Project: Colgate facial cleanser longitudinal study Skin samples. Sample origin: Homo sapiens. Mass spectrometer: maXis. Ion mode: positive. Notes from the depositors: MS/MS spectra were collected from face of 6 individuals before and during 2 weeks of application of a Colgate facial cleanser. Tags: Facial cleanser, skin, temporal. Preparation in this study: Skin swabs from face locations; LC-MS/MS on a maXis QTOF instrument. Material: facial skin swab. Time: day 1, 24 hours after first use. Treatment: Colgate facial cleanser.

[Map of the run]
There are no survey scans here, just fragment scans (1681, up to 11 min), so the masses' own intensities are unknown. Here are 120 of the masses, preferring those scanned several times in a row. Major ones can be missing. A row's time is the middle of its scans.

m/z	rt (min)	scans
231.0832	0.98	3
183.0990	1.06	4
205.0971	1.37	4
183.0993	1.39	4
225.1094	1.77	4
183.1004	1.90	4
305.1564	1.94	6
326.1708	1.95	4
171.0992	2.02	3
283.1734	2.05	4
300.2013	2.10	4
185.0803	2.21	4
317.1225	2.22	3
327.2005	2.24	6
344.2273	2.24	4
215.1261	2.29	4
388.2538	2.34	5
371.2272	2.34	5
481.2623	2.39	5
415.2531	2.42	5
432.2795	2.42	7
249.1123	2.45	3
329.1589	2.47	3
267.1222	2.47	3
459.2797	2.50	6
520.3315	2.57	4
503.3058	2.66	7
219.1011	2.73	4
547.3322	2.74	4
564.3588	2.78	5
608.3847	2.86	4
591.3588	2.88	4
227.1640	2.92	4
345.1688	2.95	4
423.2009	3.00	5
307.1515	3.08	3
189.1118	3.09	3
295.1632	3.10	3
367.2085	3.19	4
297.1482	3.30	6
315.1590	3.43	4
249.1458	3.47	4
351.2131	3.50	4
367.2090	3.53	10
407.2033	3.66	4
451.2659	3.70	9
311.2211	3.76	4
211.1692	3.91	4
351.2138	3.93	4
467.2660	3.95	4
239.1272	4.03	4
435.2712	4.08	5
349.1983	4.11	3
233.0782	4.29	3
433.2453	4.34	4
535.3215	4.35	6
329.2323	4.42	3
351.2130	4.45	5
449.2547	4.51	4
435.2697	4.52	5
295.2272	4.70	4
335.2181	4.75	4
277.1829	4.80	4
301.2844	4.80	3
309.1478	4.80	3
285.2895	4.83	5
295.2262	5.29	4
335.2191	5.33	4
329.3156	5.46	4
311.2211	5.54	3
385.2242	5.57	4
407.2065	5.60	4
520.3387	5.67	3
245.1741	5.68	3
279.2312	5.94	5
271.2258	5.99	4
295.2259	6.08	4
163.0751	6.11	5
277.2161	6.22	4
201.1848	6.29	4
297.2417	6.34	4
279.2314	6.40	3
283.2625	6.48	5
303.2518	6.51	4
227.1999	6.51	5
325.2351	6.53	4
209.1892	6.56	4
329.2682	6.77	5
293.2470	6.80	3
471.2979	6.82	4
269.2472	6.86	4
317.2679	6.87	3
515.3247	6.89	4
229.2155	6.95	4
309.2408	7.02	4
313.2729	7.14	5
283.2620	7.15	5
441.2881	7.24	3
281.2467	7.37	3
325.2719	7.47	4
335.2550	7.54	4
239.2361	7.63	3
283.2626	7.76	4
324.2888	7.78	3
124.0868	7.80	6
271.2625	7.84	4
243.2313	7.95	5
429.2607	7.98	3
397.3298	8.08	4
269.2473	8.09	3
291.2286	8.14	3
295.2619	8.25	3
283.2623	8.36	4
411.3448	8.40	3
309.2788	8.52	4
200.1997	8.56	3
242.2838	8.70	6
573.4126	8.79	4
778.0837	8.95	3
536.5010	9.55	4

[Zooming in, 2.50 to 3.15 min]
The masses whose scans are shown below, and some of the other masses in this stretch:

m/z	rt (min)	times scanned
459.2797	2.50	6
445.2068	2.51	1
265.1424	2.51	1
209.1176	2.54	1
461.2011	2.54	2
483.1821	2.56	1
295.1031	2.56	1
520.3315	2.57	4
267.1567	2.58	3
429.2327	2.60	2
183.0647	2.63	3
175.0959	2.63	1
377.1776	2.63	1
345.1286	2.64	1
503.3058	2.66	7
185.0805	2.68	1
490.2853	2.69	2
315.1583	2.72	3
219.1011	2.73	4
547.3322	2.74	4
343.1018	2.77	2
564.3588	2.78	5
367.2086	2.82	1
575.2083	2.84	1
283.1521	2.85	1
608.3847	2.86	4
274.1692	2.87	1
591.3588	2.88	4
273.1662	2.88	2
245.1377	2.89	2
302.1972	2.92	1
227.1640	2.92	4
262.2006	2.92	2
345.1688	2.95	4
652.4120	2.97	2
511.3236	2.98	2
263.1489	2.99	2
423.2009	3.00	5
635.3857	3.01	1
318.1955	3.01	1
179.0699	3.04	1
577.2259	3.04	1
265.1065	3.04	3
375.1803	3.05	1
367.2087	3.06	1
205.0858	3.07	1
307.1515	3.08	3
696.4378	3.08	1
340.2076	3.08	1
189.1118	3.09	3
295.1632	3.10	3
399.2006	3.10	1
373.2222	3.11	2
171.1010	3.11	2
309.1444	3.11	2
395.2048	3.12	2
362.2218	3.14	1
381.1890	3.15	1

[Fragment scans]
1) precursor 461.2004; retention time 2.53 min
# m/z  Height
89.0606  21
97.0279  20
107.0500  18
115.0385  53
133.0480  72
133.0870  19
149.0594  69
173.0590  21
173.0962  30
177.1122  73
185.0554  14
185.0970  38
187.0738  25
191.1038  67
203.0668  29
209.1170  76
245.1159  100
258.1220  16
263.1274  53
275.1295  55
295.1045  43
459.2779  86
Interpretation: [M+H]+ of C21H32O11; probably CC(CCc1ccc(O)cc1)OC1OC(COC2OCC(O)(CO)C2O)C(O)C(O)C1O or a near isomer.
Candidates for C21H32O11 [M+H]+, with the chance of each:
- 0.16 CC(CCc1ccc(O)cc1)OC1OC(COC2OCC(O)(CO)C2O)C(O)C(O)C1O
- 0.84 other
Assigned peaks:
- 89.0606 = C4H9O2+
- 97.0279 = C5H5O2+
- 107.0500 = C7H7O+
- 115.0385 = C5H7O3+
- 133.0480 = C5H9O4+
- 149.0594 = C9H9O2+
- 173.0590 = C11H9O2+
- 173.0962 = C12H13O+
- 177.1122 = C8H17O4+
- 185.0970 = C13H13O+
- 187.0738 = C12H11O2+
- 209.1170 = C12H17O3+
- 245.1159 = C15H17O3+
- 263.1274 = C15H19O4+

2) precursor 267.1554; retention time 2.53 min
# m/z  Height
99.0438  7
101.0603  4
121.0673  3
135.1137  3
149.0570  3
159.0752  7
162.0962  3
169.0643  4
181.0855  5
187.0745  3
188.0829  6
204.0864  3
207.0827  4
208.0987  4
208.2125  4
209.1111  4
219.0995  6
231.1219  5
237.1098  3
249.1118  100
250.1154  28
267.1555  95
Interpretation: Ion formula C13H24NaO4+; adduct and structure open. This scan alone may not settle the call.

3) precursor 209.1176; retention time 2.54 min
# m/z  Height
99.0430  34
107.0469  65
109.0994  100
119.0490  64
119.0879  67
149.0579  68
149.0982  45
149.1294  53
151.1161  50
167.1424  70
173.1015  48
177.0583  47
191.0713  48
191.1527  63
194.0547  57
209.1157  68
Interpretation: Ion formula probably C12H17O3+. Possibly formed in the source. Some main peaks are unassigned, so the spectrum may be mixed.

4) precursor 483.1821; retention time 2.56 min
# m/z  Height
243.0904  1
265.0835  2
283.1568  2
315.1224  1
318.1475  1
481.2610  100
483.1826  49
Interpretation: Elutes with scan 1, and the two masses fit one molecule, C21H32O11, as [M+H]+ there and [M+Na]+ here. The ion is then C21H32NaO11+.

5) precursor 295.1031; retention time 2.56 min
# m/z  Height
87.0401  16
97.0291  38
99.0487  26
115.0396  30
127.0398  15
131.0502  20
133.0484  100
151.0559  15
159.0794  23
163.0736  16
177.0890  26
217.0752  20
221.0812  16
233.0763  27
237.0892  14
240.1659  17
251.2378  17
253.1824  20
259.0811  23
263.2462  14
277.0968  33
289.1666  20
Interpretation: C11H19O9+; most likely C11H18O9 as [M+H]+. No structure assigned.

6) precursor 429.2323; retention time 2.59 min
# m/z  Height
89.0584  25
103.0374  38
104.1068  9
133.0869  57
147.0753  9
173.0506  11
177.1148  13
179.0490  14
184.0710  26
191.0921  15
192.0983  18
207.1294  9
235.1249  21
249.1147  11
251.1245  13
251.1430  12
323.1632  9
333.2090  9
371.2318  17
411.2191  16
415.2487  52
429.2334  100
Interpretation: Precursor loses H2O to 411.2191. By mass alone: 147.0753 C5H11N2O3+, 104.1068 C5H14NO+, 103.0374 C4H7O3+, 89.0584 C4H9O2+. Possible markers: 104.1068 (choline), 89.0584 (polyethylene glycol unit).

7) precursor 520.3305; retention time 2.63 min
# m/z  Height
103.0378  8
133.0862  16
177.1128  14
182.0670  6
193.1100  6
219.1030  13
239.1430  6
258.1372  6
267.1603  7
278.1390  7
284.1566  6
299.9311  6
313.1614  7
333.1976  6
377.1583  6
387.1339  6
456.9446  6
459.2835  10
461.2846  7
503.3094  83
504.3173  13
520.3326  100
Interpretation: Ion formula probably C22H50NO12+. This scan alone may not settle the call.

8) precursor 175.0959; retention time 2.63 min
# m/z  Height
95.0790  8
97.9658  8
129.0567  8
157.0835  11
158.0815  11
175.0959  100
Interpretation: C8H15O4+; most likely C8H14O4 as [M+H]+. No structure assigned.

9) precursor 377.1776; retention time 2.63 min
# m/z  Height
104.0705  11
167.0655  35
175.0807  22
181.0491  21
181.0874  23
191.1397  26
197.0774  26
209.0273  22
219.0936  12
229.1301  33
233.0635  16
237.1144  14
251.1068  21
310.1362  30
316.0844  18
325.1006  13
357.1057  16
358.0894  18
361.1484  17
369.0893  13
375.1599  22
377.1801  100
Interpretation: Ion formula probably C15H30NaO9+. Another ion of the same compound would help confirm this.

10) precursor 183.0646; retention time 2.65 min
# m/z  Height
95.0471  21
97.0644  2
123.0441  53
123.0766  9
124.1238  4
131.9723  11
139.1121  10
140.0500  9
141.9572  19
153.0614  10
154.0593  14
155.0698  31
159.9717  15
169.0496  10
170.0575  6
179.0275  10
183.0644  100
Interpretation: Ion formula C9H11O4+; adduct and structure open. This scan alone may not settle the call.

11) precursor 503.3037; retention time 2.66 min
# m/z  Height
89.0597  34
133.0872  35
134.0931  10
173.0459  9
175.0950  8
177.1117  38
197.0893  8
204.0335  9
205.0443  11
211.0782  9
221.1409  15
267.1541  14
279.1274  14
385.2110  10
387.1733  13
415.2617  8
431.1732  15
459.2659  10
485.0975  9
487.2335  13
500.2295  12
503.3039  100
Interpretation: [M+H]+ of C22H46O12, probably undecaethylene glycol, OCCOCCOCCOCCOCCOCCOCCOCCOCCOCCOCCO.

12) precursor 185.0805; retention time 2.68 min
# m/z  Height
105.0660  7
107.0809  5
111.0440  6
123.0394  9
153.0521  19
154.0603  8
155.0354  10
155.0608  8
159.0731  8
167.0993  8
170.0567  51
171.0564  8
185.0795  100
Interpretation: Ion formula probably C9H13O4+.

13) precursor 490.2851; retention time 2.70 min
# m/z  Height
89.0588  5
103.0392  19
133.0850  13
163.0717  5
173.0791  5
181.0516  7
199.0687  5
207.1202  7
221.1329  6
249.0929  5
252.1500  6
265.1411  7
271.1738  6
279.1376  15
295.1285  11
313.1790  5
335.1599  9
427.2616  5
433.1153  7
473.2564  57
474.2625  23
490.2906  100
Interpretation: Precursor loses NH3 to 473.2564. By mass alone: 103.0392 C4H7O3+, 89.0588 C4H9O2+.

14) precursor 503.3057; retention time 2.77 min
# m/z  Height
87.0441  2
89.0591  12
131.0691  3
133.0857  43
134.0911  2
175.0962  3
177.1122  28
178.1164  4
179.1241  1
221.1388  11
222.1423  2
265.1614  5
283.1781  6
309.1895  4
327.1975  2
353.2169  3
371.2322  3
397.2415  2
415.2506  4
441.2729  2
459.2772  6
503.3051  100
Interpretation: C22H46O12, [M+H]+: undecaethylene glycol or an isomer (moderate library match). OCCOCCOCCOCCOCCOCCOCCOCCOCCOCCOCCO.
Assigned peaks:
- 87.0441 = C4H7O2+
- 89.0591 = C4H9O2+
- 131.0691 = C6H11O3+
- 133.0857 = C6H13O3+
- 175.0962 = C8H15O4+
- 177.1122 = C8H17O4+
- 221.1388 = C10H21O5+
- 503.3051 = C22H47O12+ (precursor)

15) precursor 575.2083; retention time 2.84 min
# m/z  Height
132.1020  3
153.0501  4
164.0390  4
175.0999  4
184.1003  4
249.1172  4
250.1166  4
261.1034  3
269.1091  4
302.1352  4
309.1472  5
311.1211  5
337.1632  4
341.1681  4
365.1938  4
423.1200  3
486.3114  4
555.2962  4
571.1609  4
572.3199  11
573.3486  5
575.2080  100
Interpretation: Ion formula probably C27H36NaO12+. This scan alone may not settle the call.

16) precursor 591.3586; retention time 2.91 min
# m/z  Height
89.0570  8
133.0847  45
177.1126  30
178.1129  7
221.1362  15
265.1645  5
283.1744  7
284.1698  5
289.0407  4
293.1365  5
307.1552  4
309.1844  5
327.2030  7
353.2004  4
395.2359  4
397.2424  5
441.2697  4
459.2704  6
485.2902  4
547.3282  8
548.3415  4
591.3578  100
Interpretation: [M+H]+ of C26H54O14, probably HO-PEG13-OH, OCCOCCOCCOCCOCCOCCOCCOCCOCCOCCOCCOCCOCCO.
Candidates for C26H54O14 [M+H]+, with the chance of each:
- 0.83 HO-PEG13-OH, OCCOCCOCCOCCOCCOCCOCCOCCOCCOCCOCCOCCOCCO
- 0.17 other
Assigned peaks:
- 133.0847 = C6H13O3+
- 177.1126 = C8H17O4+
- 221.1362 = C10H21O5+
- 265.1645 = C12H25O6+
- 283.1744 = C12H27O7+
- 289.0407 = C7H13O12+
- 293.1365 = C16H21O5+
- 307.1552 = C17H23O5+
- 309.1844 = C21H25O2+
- 327.2030 = C14H31O8+
- 397.2424 = C18H37O9+
- 441.2697 = C20H41O10+
- 485.2902 = C22H45O11+
- 547.3282 = C24H51O13+ (loss of C2H4O)
- 591.3578 = C26H55O14+ (precursor)

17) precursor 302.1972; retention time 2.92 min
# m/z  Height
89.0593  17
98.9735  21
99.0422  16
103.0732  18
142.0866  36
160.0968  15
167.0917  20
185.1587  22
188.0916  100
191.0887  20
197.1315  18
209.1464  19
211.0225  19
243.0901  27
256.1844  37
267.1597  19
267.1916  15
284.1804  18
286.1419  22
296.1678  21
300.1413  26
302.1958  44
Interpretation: Ion formula probably C15H28NO5+. This scan alone may not settle the call. Some main peaks are unassigned, so the spectrum may be mixed.

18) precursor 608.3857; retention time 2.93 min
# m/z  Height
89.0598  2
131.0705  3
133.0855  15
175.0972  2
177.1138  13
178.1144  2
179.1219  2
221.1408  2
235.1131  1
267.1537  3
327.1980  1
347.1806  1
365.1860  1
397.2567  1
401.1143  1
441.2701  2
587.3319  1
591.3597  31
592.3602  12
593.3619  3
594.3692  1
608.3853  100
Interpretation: Comes out with scan 16, and together they fit one molecule, C26H54O14, as [M+H]+ there and [M+NH4]+ here. That would make the ion C26H58NO14+.
Assigned peaks:
- 89.0598 = C4H9O2+
- 131.0705 = C6H11O3+
- 133.0855 = C6H13O3+
- 175.0972 = C8H15O4+
- 591.3597 = C26H55O14+ (loss of NH3)
- 608.3853 = C26H58NO14+ (precursor)

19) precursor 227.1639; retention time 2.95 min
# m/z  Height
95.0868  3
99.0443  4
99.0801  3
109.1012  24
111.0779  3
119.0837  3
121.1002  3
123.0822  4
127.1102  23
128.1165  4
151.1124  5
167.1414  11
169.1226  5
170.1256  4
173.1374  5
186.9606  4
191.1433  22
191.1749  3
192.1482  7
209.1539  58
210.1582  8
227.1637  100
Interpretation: Ion formula C13H23O3+; adduct and structure open.
Assigned peaks:
- 99.0443 = C5H7O2+
- 99.0801 = C6H11O+
- 109.1012 = C8H13+
- 121.1002 = C9H13+
- 127.1102 = C8H15O+
- 151.1124 = C10H15O+ (loss of C3H8O2)
- 167.1414 = C11H19O+ (loss of C2H4O2)
- 169.1226 = C10H17O2+ (loss of C3H6O)
- 191.1433 = C13H19O+ (loss of 2 H2O)
- 209.1539 = C13H21O2+ (loss of H2O)
- 227.1637 = C13H23O3+ (precursor)

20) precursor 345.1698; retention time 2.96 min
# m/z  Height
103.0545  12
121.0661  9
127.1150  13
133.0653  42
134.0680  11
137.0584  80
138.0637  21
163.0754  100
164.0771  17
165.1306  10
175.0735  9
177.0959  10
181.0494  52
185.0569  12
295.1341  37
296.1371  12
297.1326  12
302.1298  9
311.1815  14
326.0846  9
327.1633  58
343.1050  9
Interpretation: Ion formula C20H25O5+; adduct and structure open.
Candidates for C20H26O6 [M+H-H2O]+, with the chance of each:
- 0.10 Secoisolariciresinol, COc1cc(CC(CO)C(CO)Cc2ccc(O)c(OC)c2)ccc1O
- 0.90 other
Assigned peaks:
- 103.0545 = C8H7+
- 133.0653 = C9H9O+
- 137.0584 = C8H9O2+
- 163.0754 = C10H11O2+
- 175.0735 = C11H11O2+
- 181.0494 = C9H9O4+
- 295.1341 = C19H19O3+

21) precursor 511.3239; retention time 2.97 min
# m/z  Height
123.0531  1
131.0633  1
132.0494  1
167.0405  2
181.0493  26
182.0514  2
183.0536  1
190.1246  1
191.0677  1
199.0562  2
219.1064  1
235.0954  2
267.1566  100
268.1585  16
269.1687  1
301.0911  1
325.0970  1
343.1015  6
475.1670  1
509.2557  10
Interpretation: Ion formula C26H48NaO8+; adduct and structure open.
Assigned peaks:
- 181.0493 = C9H9O4+

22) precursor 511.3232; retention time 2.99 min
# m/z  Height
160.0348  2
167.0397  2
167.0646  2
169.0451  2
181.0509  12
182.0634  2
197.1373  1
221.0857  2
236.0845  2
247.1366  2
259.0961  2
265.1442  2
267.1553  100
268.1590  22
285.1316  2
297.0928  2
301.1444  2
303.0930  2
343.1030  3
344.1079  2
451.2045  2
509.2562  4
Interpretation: C26H48NaO8+; most likely C13H24O4 as [2M+Na]+. No structure assigned. Another ion of the same compound would help confirm this.
Assigned peaks:
- 267.1553 = C13H24NaO4+

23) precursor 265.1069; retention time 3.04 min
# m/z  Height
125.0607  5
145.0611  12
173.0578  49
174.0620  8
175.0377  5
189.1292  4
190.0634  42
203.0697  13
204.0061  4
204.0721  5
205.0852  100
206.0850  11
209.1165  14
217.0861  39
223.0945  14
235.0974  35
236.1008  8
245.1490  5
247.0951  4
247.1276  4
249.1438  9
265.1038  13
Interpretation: Ion formula C14H17O5+; adduct and structure open.
Assigned peaks:
- 173.0578 = C11H9O2+ (loss of C3H8O3)
- 175.0377 = C10H7O3+ (loss of C4H10O2)
- 203.0697 = C12H11O3+ (loss of C2H6O2)
- 205.0852 = C12H13O3+ (loss of C2H4O2)
- 209.1165 = C12H17O3+ (loss of C2O2)
- 217.0861 = C13H13O3+ (loss of CH4O2)
- 223.0945 = C12H15O4+ (loss of C2H2O)
- 235.0974 = C13H15O4+ (loss of CH2O)
- 247.0951 = C14H15O4+ (loss of H2O)
- 265.1038 = C14H17O5+ (precursor)

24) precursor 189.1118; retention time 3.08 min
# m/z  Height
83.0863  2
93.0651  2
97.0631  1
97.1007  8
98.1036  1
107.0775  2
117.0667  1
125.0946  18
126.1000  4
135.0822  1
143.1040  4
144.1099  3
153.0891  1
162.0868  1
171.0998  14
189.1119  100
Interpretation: Putatively Azelaic acid (C9H16O4, [M+H]+): O=C(O)CCCCCCCC(=O)O In shorthand, FA 9:1;O2.
Assigned peaks:
- 83.0863 = C6H11+
- 97.1007 = C7H13+ (loss of C2H4O4)
- 125.0946 = C8H13O+ (loss of CH2O2 + H2O)
- 171.0998 = C9H15O3+ (loss of H2O)
- 189.1119 = C9H17O4+ (precursor)

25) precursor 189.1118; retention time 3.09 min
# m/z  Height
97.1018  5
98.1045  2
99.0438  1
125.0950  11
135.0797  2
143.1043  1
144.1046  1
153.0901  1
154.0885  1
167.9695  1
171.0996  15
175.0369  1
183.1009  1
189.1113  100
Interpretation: Azelaic acid, C9H16O4, [M+H]+, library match (level 2). SMILES O=C(O)CCCCCCCC(=O)O In shorthand, FA 9:1;O2.
Assigned peaks:
- 97.1018 = C7H13+ (loss of C2H4O4)
- 125.0950 = C8H13O+ (loss of CH2O2 + H2O)
- 135.0797 = C9H11O+ (loss of 3 H2O)
- 153.0901 = C9H13O2+ (loss of 2 H2O)
- 171.0996 = C9H15O3+ (loss of H2O)
- 189.1113 = C9H17O4+ (precursor)

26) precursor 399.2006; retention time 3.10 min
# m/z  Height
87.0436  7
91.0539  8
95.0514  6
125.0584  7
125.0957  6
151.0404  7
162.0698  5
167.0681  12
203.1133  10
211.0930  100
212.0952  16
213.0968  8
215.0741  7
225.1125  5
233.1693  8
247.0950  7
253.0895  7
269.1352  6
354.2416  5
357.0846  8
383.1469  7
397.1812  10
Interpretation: Comes out with scan 24, and the two masses fit one molecule, C9H16O4, as [M+H]+ there and [2M+Na]+ here. [2M+Na]+ of C9H16O4; best candidate, uncertain: Azelaic acid, O=C(O)CCCCCCCC(=O)O. Another ion of the same compound would help confirm this.
Assigned peaks:
- 87.0436 = C4H7O2+
- 91.0539 = C7H7+
- 125.0584 = C7H9O2+
- 125.0957 = C8H13O+
- 167.0681 = C7H12NaO3+
- 211.0930 = C9H16NaO4+
- 215.0741 = C6H15O8+
- 225.1125 = C12H17O4+
- 253.0895 = C9H17O8+
- 269.1352 = C12H22NaO5+

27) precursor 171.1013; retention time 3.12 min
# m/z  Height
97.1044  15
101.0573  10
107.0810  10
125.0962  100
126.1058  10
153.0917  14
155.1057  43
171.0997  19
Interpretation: Appears at about the same time as scan 24, and together they fit one molecule, C9H16O4, as [M+H]+ there and [M+H-H2O]+ here. The ion is then C9H15O3+.
Assigned peaks:
- 125.0962 = C8H13O+ (loss of CH2O2)
- 153.0917 = C9H13O2+ (loss of H2O)
- 171.0997 = C9H15O3+ (precursor)

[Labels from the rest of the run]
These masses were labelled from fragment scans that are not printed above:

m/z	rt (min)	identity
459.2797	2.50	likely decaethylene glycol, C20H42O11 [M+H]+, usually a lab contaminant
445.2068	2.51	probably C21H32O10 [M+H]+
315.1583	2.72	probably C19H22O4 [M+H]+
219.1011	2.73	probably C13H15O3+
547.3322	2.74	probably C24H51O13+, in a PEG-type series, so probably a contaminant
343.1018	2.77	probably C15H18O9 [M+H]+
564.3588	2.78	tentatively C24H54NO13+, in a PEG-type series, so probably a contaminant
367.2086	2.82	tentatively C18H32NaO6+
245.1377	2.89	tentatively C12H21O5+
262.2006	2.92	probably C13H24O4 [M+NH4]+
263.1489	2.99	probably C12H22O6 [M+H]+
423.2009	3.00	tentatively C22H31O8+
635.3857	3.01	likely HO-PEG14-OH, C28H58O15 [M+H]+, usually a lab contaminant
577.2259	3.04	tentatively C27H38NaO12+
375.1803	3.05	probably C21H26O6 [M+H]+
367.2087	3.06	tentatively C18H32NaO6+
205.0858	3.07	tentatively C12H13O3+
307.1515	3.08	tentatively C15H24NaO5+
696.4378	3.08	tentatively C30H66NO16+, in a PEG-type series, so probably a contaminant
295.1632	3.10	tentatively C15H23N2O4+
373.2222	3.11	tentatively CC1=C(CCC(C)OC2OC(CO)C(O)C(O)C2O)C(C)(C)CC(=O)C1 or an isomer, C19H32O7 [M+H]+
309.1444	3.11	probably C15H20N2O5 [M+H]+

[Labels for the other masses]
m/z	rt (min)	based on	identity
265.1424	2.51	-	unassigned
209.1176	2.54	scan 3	tentatively C12H17O3+ (the spectrum may be mixed)
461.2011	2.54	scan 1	likely CC(CCc1ccc(O)cc1)OC1OC(COC2OCC(O)(CO)C2O)C(O)C(O)C1O or an isomer, C21H32O11 [M+H]+
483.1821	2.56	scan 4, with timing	probably [M+Na]+ of the molecule that gives 461.2011 (C21H32O11)
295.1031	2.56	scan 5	probably C11H18O9 [M+H]+
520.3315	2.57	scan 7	tentatively C22H50NO12+, in a PEG-type series, so probably a contaminant
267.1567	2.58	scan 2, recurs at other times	probably C13H24NaO4+ (perhaps background, or a peak's tail)
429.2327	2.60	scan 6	unassigned
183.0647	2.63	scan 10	probably C9H11O4+
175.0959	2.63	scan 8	probably C8H14O4 [M+H]+
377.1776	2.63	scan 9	tentatively C15H30NaO9+
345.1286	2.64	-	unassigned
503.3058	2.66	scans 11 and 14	likely undecaethylene glycol, C22H46O12 [M+H]+, usually a lab contaminant
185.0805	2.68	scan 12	tentatively C9H13O4+
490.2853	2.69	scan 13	unassigned
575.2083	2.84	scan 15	tentatively C27H36NaO12+
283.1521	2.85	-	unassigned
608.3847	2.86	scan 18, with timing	probably [M+NH4]+ of the molecule that gives 591.3588 (likely HO-PEG13-OH), usually a lab contaminant
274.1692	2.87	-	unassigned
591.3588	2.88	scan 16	likely HO-PEG13-OH, C26H54O14 [M+H]+, usually a lab contaminant
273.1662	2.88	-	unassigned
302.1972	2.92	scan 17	tentatively C15H28NO5+ (the spectrum may be mixed)
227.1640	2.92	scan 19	C13H23O3+
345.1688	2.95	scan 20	C20H25O5+
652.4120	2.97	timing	probably [M+NH4]+ of the molecule that gives 635.3857 (likely HO-PEG14-OH), usually a lab contaminant
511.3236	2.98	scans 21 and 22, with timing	probably [2M+Na]+ of the molecule that gives 262.2006 (C13H24O4)
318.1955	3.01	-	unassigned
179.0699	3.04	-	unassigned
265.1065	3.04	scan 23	C14H17O5+
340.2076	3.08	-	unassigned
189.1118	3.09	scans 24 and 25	putatively Azelaic acid, C9H16O4 [M+H]+
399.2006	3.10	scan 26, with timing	probably [2M+Na]+ of the molecule that gives 189.1118 (putatively Azelaic acid)
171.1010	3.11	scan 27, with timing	probably [M+H-H2O]+ of the molecule that gives 189.1118 (putatively Azelaic acid)
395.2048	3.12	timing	probably [M+Na]+ of the molecule that gives 373.2222 (C19H32O7)
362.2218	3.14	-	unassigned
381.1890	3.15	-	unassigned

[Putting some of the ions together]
- At 2.54 min, 2 masses probably come from one molecule, likely CC(CCc1ccc(O)cc1)OC1OC(COC2OCC(O)(CO)C2O)C(O)C(O)C1O or an isomer (C21H32O11): 461.2011 [M+H]+ and 483.1821 [M+Na]+.
- At 2.88 min, 2 masses probably come from one molecule, likely HO-PEG13-OH (C26H54O14), usually a lab contaminant: 591.3588 [M+H]+ and 608.3847 [M+NH4]+.
- At 2.92 min, 2 masses probably come from one molecule, C13H24O4: 262.2006 [M+NH4]+ and 511.3236 [2M+Na]+.
- At 3.01 min, 2 masses probably come from one molecule, likely HO-PEG14-OH (C28H58O15), usually a lab contaminant: 635.3857 [M+H]+ and 652.4120 [M+NH4]+.
- At 3.09 min, 3 masses probably come from one molecule, putatively Azelaic acid (C9H16O4): 189.1118 [M+H]+, 171.1010 [M+H-H2O]+ and 399.2006 [2M+Na]+.
- At 3.11 min, 2 masses probably come from one molecule, tentatively CC1=C(CCC(C)OC2OC(CO)C(O)C(O)C2O)C(C)(C)CC(=O)C1 or an isomer (C19H32O7): 373.2222 [M+H]+ and 395.2048 [M+Na]+.